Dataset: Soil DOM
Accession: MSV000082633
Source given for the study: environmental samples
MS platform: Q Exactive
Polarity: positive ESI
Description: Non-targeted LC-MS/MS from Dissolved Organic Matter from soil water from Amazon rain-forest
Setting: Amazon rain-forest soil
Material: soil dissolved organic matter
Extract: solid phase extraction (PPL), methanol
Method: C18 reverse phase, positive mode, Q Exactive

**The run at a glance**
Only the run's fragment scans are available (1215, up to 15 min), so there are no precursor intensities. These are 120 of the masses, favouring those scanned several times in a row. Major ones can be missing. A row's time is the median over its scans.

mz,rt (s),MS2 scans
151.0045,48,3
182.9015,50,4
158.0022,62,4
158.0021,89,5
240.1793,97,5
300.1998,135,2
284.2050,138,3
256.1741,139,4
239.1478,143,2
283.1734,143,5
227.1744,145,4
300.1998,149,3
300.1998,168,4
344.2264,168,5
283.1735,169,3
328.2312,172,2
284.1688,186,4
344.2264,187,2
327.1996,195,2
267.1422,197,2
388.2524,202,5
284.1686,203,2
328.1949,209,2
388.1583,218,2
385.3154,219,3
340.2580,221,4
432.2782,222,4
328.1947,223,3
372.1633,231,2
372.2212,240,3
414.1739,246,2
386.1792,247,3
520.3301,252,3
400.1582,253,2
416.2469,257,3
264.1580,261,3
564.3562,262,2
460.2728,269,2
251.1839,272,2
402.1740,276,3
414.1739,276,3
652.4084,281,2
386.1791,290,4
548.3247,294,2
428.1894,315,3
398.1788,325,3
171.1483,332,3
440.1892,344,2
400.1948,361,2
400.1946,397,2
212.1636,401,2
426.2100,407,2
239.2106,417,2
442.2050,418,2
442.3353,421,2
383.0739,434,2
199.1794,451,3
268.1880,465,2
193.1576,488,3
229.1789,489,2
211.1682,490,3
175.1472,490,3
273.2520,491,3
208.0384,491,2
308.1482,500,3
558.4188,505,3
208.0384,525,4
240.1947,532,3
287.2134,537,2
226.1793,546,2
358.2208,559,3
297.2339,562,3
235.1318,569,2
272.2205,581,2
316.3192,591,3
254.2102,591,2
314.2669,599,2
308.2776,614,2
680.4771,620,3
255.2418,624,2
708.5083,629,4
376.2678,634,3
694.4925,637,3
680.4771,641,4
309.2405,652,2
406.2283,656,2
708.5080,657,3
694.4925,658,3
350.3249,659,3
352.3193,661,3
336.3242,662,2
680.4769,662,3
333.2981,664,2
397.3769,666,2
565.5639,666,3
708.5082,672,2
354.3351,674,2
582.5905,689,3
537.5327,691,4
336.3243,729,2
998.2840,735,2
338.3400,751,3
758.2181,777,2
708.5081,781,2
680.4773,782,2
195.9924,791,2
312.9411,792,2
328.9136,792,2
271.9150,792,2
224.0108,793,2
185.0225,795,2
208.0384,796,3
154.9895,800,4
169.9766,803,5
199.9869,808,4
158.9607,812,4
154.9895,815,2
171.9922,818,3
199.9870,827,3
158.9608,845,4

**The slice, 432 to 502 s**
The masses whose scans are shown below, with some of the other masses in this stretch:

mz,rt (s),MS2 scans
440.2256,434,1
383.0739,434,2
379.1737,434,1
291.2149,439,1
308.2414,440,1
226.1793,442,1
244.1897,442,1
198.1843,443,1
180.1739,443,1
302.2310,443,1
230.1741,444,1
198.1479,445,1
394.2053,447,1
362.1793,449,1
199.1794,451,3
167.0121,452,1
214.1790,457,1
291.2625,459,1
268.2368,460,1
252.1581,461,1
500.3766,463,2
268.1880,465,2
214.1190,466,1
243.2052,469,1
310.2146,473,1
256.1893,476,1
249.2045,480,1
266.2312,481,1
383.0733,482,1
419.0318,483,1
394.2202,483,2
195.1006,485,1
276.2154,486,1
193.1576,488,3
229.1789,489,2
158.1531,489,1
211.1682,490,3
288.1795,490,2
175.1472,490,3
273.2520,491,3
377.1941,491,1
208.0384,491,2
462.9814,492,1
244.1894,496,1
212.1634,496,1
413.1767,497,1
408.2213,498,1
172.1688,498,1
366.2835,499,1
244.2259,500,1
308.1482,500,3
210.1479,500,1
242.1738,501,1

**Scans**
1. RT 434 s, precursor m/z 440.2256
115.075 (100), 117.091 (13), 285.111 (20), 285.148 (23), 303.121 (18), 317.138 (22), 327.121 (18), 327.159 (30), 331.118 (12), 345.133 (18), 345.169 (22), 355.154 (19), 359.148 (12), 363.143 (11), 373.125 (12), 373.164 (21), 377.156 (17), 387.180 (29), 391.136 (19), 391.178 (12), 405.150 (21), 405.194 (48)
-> Ion C22H34NO8+, likely [M+NH4]+ of C22H30O8; structure open.

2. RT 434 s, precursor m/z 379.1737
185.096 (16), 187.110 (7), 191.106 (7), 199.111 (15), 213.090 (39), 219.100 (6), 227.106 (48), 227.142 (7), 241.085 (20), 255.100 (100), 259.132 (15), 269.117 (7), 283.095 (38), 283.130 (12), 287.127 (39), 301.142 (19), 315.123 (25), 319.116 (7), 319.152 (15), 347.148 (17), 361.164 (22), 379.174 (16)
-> Ion C20H27O7+, likely [M+H]+ of C20H26O7; structure open. Confidence 0.77.
Peak formulas, by exact mass: 379.174: C20H27O7+ (precursor); 361.164: C20H25O6+ (loss of H2O); 347.148: C19H23O6+ (loss of CH4O); 319.152: C18H23O5+ (loss of C2H4O2); 319.116: C17H19O6+ (loss of C3H8O); 301.142: C18H21O4+ (loss of C2H6O3); 287.127: C17H19O4+ (loss of C3H8O3); 283.095: C17H15O4+; 259.132: C16H19O3+; 227.142: C16H19O+; 227.106: C15H15O2+; 219.100: C13H15O3+; 213.090: C14H13O2+; 199.111: C14H15O+; 191.106: C12H15O2+; 187.110: C13H15O+; 185.096: C13H13O+

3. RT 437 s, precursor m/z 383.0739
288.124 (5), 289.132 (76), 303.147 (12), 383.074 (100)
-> Ion formula probably C20H20BrN2O+. This scan alone may not settle the call. Confidence 0.69.
Peak formulas, by exact mass: 383.074: C20H20BrN2O+ (precursor); 303.147: C20H19N2O+ (loss of HBr); 289.132: C19H17N2O+ (loss of CH3Br)

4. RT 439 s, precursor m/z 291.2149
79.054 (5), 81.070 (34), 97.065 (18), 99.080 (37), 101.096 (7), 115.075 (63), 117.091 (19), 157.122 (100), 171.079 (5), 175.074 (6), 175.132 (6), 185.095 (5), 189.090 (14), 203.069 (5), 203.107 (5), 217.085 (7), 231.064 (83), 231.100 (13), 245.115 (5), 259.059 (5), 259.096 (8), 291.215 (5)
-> Ion C15H31O5+, likely [M+H]+ of C15H30O5; structure open. Confidence 0.85.
Peak formulas, by exact mass: 291.215: C15H31O5+ (precursor); 175.132: C9H19O3+; 157.122: C9H17O2+; 117.091: C6H13O2+; 115.075: C6H11O2+; 101.096: C6H13O+; 99.080: C6H11O+; 97.065: C6H9O+; 81.070: C6H9+; 79.054: C6H7+

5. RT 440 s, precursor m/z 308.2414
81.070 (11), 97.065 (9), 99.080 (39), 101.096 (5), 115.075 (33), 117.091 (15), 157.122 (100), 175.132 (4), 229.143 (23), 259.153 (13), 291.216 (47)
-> Elutes with scan 4, and together they fit one molecule, C15H30O5, as [M+H]+ there and [M+NH4]+ here. So this ion is probably C15H34NO5+.
Peak formulas, by exact mass: 291.216: C15H31O5+ (loss of NH3); 175.132: C9H19O3+; 157.122: C9H17O2+; 117.091: C6H13O2+; 115.075: C6H11O2+; 101.096: C6H13O+; 99.080: C6H11O+; 97.065: C6H9O+; 81.070: C6H9+

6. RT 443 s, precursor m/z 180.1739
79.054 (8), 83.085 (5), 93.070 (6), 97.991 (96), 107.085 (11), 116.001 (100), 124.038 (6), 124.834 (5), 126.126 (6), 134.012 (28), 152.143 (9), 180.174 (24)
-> Ion formula probably C12H22N+. May be an in-source fragment. Much of the strong signal is not assigned to this ion.

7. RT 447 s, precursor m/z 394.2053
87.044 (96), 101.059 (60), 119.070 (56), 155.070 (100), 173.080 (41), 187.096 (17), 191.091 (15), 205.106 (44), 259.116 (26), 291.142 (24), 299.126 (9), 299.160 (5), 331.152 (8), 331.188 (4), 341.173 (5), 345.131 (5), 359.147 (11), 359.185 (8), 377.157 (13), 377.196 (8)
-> Ion C17H32NO9+, likely [M+NH4]+ of C17H28O9; structure open. Confidence 1.00. Class: Carboxylic acids and derivatives.
Peak formulas, by exact mass: 291.142: C13H23O7+; 259.116: C12H19O6+; 205.106: C9H17O5+; 191.091: C8H15O5+; 187.096: C9H15O4+; 173.080: C8H13O4+; 155.070: C8H11O3+; 119.070: C5H11O3+; 101.059: C5H9O2+; 87.044: C4H7O2+

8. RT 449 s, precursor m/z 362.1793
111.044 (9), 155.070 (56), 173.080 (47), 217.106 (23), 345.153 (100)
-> [M+NH4]+ of C16H24O8; best candidate, uncertain: 1,4,11,14-tetraoxacycloicosane-5,10,15,20-tetrone, O=C1CCCCC(=O)OCCOC(=O)CCCCC(=O)OCCO1. Confidence 0.54.
Peak formulas, by exact mass: 345.153: C16H25O8+ (loss of NH3); 217.106: C10H17O5+; 173.080: C8H13O4+; 155.070: C8H11O3+; 111.044: C6H7O2+
Candidates for C16H24O8 [M+NH4]+, with the chance of each: 1,4,11,14-tetraoxacycloicosane-5,10,15,20-tetrone, O=C1CCCCC(=O)OCCOC(=O)CCCCC(=O)OCCO1: 54%; 1,6,11,16-tetraoxacycloicosane-2,5,12,15-tetrone, O=C1CCC(=O)OCCCCOC(=O)CCC(=O)OCCCCO1: 3%; something else: 43%

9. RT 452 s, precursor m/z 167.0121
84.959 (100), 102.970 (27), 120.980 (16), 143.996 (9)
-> Likely inorganic or metal-containing ion. Confidence 0.80.

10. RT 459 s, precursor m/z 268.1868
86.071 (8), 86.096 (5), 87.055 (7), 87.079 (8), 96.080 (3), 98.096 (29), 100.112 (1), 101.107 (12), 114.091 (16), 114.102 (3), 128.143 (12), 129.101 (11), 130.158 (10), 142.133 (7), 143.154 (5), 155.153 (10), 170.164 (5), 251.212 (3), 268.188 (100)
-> Fragments with one fitting formula: 130.158 C8H20N+, 128.143 C8H18N+, 114.091 C6H12NO+, 101.107 C5H13N2+, 98.096 C6H12N+, 86.096 C5H12N+. Commonly read as 86.096 (leucine or isoleucine immonium), though other structures fit. No confident formula. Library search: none.

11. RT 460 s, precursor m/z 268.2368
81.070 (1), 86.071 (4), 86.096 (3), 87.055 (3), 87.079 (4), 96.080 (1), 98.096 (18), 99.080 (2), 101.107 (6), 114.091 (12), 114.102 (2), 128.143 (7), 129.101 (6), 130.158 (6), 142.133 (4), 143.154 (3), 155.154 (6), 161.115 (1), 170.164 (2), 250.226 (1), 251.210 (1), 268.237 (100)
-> Level 4: C15H30N3O+.
Peak formulas, by exact mass: 268.237: C15H30N3O+ (precursor); 251.210: C15H27N2O+ (loss of NH3); 250.226: C15H28N3+ (loss of H2O); 170.164: C9H20N3+ (loss of C6H10O); 155.154: C9H19N2+; 143.154: C8H19N2+; 142.133: C7H16N3+; 130.158: C8H20N+; 129.101: C6H13N2O+; 128.143: C8H18N+; 114.102: C5H12N3+; 114.091: C6H12NO+; 101.107: C5H13N2+; 99.080: C6H11O+; 98.096: C6H12N+; 96.080: C6H10N+; 87.055: C3H7N2O+; 86.096: C5H12N+; 86.071: C3H8N3+; 81.070: C6H9+

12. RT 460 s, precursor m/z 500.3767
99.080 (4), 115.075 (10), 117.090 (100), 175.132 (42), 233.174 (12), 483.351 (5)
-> Likely PPG (8), CC(O)COC(C)COC(C)COC(C)COC(C)COC(C)COC(C)COC(C)CO (C24H50O9, [M+NH4]+). Confidence 0.77.
Peak formulas, by exact mass: 483.351: C24H51O9+ (loss of NH3); 233.174: C12H25O4+; 175.132: C9H19O3+; 117.090: C6H13O2+; 115.075: C6H11O2+; 99.080: C6H11O+
Candidates for C24H50O9 [M+NH4]+, with the chance of each: PPG (8), CC(O)COC(C)COC(C)COC(C)COC(C)COC(C)COC(C)COC(C)CO: 77%; OCCCOCCCOCCCOCCCOCCCOCCCOCCCOCCCO: 5%; CC(O)COC(C)COC(C)COC(C)COCC(C)OCC(C)OCC(C)OCC(C)O: 4%; something else: 14%

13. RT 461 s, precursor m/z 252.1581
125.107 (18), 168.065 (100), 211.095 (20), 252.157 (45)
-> Ion C14H22NO3+, likely [M+H]+ of C14H21NO3; structure open. Confidence 0.93. Class: Organooxygen compounds.
Peak formulas, by exact mass: 252.157: C14H22NO3+ (precursor); 168.065: C8H10NO3+ (loss of C6H12)

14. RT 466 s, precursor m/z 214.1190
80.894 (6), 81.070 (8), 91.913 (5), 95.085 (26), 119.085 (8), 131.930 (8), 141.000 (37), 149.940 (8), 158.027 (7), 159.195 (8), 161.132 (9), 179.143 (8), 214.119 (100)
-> The ion is C12H17NNaO+. Another ion of the same compound would help confirm this.

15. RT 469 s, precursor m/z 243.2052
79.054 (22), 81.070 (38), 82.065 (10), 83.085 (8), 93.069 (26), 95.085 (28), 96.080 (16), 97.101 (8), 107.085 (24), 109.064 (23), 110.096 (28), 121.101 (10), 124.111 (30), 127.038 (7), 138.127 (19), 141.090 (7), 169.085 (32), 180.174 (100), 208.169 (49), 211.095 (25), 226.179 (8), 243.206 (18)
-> The ion is C13H27N2O2+. Confidence 0.92.
Peak formulas, by exact mass: 243.206: C13H27N2O2+ (precursor); 226.179: C13H24NO2+ (loss of NH3); 208.169: C13H22NO+ (loss of H2O + NH3); 180.174: C12H22N+ (loss of CH5NO2); 141.090: C8H13O2+; 138.127: C9H16N+; 124.111: C8H14N+; 121.101: C9H13+; 110.096: C7H12N+; 109.064: C7H9O+; 107.085: C8H11+; 97.101: C7H13+; 96.080: C6H10N+; 95.085: C7H11+; 93.069: C7H9+; 83.085: C6H11+; 82.065: C5H8N+; 81.070: C6H9+; 79.054: C6H7+
Candidates for C13H23NO2 [M+NH4]+, with the chance of each: 12-cyanododecanoic acid, N#CCCCCCCCCCCCC(=O)O: 32%; something else: 68%

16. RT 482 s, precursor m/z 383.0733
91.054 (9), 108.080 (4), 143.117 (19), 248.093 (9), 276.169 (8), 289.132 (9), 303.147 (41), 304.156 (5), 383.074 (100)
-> Ion C20H20BrN2O+, likely [M+H]+ of C20H19BrN2O; structure open. Confidence 0.79.
Peak formulas, by exact mass: 383.074: C20H20BrN2O+ (precursor); 304.156: C20H20N2O+•; 303.147: C20H19N2O+ (loss of HBr); 289.132: C19H17N2O+ (loss of CH3Br); 248.093: C16H12N2O+•; 108.080: C7H10N+; 91.054: C7H7+
Candidates for C20H19BrN2O [M+H]+, with the chance of each: CCCCn1cc(Br)c2c3c(-c4ccc(C)cc4)onc3ccc21: 46%; 6-bromo-4-phenyl-3-piperidin-1-yl-6H-quinolin-2-one, O=C1N=C2C=CC(Br)C=C2C(c2ccccc2)=C1N1CCCCC1: 5%; C=Nc1c(OC)ccc2c1C(C)(C)c1[nH]c3cc(Br)ccc3c1C2: 4%; something else: 45%

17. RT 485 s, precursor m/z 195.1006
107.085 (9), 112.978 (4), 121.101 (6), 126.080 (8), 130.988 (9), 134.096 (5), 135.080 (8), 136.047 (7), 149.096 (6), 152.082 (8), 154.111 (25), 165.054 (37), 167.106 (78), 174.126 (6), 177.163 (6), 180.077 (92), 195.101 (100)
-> The ion is C11H15O3+. Confidence 1.00.
Peak formulas, by exact mass: 195.101: C11H15O3+ (precursor); 180.077: C10H12O3+•; 167.106: C10H15O2+ (loss of CO); 165.054: C9H9O3+ (loss of C2H6); 149.096: C10H13O+ (loss of CH2O2); 135.080: C9H11O+ (loss of C2H4O2); 121.101: C9H13+ (loss of C2H2O3); 107.085: C8H11+ (loss of C3H4O3)

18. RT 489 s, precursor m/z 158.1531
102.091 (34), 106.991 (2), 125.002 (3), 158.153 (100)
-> Ion C9H20NO+, likely [M+H]+ of C9H19NO; structure open. Confidence 0.93.
Peak formulas, by exact mass: 158.153: C9H20NO+ (precursor); 102.091: C5H12NO+ (loss of C4H8)

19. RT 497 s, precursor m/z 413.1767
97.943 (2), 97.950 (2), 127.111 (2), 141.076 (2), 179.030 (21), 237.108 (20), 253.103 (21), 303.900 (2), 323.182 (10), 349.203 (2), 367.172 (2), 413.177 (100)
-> Ion formula probably C18H30NaO9+. Confidence 0.51.
Peak formulas, by exact mass: 413.177: C18H30NaO9+ (precursor); 367.172: C17H28NaO7+ (loss of CH2O2); 323.182: C16H28NaO5+ (loss of C2H2O4); 253.103: C11H18NaO5+; 237.108: C11H18NaO4+; 179.030: C7H8NaO4+; 127.111: C8H15O+

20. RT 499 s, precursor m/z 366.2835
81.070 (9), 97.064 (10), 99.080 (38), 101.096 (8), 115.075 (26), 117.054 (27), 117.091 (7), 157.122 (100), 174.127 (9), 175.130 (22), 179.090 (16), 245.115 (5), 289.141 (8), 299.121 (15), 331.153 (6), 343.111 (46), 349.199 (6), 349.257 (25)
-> Ion C18H40NO6+, likely [M+NH4]+ of C18H36O6; structure open. This scan alone may not settle the call. Confidence 0.89.
Peak formulas, by exact mass: 349.257: C18H37O6+ (loss of NH3); 179.090: C7H15O5+; 174.127: C12H16N+; 157.122: C9H17O2+; 117.091: C6H13O2+; 117.054: C5H9O3+; 115.075: C6H11O2+; 101.096: C6H13O+; 99.080: C6H11O+; 97.064: C6H9O+; 81.070: C6H9+
Candidates for C18H36O6 [M+NH4]+, with the chance of each: C=CCOCC(C)OCC(C)OCC(C)OCC(C)OCC(C)O: 16%; CC1COC(C)COC(C)COC(C)COC(C)COC(C)CO1: 10%; 1,5,9,13,17,21-hexaoxacyclotetracosane, C1COCCCOCCCOCCCOCCCOCCCOC1: 7%; C=CCOC(C)COC(C)COC(C)COC(C)COC(C)CO: 4%; something else: 63%

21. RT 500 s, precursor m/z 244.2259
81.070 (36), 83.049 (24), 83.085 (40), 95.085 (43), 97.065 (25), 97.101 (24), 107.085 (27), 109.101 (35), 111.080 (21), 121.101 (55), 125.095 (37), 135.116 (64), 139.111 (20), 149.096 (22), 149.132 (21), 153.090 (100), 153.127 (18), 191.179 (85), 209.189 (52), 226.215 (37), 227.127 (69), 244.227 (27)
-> The ion is C14H30NO2+. Confidence 1.00.
Peak formulas, by exact mass: 244.227: C14H30NO2+ (precursor); 226.215: C14H28NO+ (loss of H2O); 209.189: C14H25O+ (loss of H2O + NH3); 191.179: C14H23+ (loss of 2 H2O + NH3); 149.132: C11H17+; 125.095: C8H13O+; 121.101: C9H13+; 111.080: C7H11O+; 109.101: C8H13+; 107.085: C8H11+; 97.101: C7H13+; 97.065: C6H9O+; 95.085: C7H11+; 83.085: C6H11+; 83.049: C5H7O+; 81.070: C6H9+

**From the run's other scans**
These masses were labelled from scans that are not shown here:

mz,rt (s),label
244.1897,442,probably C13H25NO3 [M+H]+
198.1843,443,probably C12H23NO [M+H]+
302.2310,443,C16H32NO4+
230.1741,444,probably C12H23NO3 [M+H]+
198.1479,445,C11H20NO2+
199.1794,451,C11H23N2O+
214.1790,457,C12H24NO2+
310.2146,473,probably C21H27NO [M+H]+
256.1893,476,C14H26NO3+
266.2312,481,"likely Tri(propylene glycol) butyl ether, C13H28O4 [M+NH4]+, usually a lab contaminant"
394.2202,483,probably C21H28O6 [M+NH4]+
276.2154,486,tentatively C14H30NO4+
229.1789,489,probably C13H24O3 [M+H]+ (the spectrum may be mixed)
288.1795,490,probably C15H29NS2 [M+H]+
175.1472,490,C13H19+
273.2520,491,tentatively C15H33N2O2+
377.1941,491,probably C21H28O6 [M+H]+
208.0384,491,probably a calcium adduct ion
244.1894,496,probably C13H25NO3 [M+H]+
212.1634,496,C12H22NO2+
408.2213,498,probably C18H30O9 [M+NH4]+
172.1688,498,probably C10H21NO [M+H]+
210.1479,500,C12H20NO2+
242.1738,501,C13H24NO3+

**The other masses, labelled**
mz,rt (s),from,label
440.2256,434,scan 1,probably C22H30O8 [M+NH4]+
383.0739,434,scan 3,tentatively C20H20BrN2O+
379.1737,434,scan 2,probably C20H26O7 [M+H]+
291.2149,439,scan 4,probably C15H30O5 [M+H]+
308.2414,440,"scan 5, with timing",probably [M+NH4]+ of the molecule that gives 291.2149 (C15H30O5)
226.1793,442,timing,probably [M+H-H2O]+ of the molecule that gives 244.1897 (C13H25NO3)
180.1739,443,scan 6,tentatively C12H22N+ (the spectrum may be mixed)
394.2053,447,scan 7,probably C17H28O9 [M+NH4]+
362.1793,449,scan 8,"tentatively 1,4,11,14-tetraoxacycloicosane-5,10,15,20-tetrone, C16H24O8 [M+NH4]+, usually a lab contaminant"
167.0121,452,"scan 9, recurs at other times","probably an inorganic or metal-containing ion (perhaps background, or a peak's tail)"
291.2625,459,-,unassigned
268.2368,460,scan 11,C15H30N3O+
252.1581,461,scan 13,probably C14H21NO3 [M+H]+
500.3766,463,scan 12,"likely PPG (8), C24H50O9 [M+NH4]+, usually a lab contaminant"
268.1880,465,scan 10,unassigned
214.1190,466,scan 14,probably C12H17NNaO+
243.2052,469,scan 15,C13H27N2O2+
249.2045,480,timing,"probably [M+H]+ of the molecule that gives 266.2312 (likely Tri(propylene glycol) butyl ether), usually a lab contaminant"
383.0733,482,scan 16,probably C20H19BrN2O [M+H]+
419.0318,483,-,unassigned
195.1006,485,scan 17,C11H15O3+
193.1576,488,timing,probably [M+H-2H2O]+ of the molecule that gives 229.1789 (C13H24O3)
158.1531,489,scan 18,probably C9H19NO [M+H]+
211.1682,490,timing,probably [M+H-H2O]+ of the molecule that gives 229.1789 (C13H24O3)
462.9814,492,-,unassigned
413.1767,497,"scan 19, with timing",probably [M+Na]+ of the molecule that gives 408.2213 (C18H30O9)
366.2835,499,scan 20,probably C18H36O6 [M+NH4]+
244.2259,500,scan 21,C14H30NO2+
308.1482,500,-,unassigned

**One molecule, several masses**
- At 439 s, 2 masses probably come from one molecule, C15H30O5: 291.2149 [M+H]+ and 308.2414 [M+NH4]+.
- At 442 s, 2 masses probably come from one molecule, C13H25NO3: 244.1897 [M+H]+ and 226.1793 [M+H-H2O]+.
- At 481 s, 2 masses probably come from one molecule, likely Tri(propylene glycol) butyl ether (C13H28O4), usually a lab contaminant: 266.2312 [M+NH4]+ and 249.2045 [M+H]+.
- At 489 s, 3 masses probably come from one molecule, C13H24O3: 229.1789 [M+H]+, 211.1682 [M+H-H2O]+ and 193.1576 [M+H-2H2O]+.
- At 498 s, 2 masses probably come from one molecule, C18H30O9: 408.2213 [M+NH4]+ and 413.1767 [M+Na]+.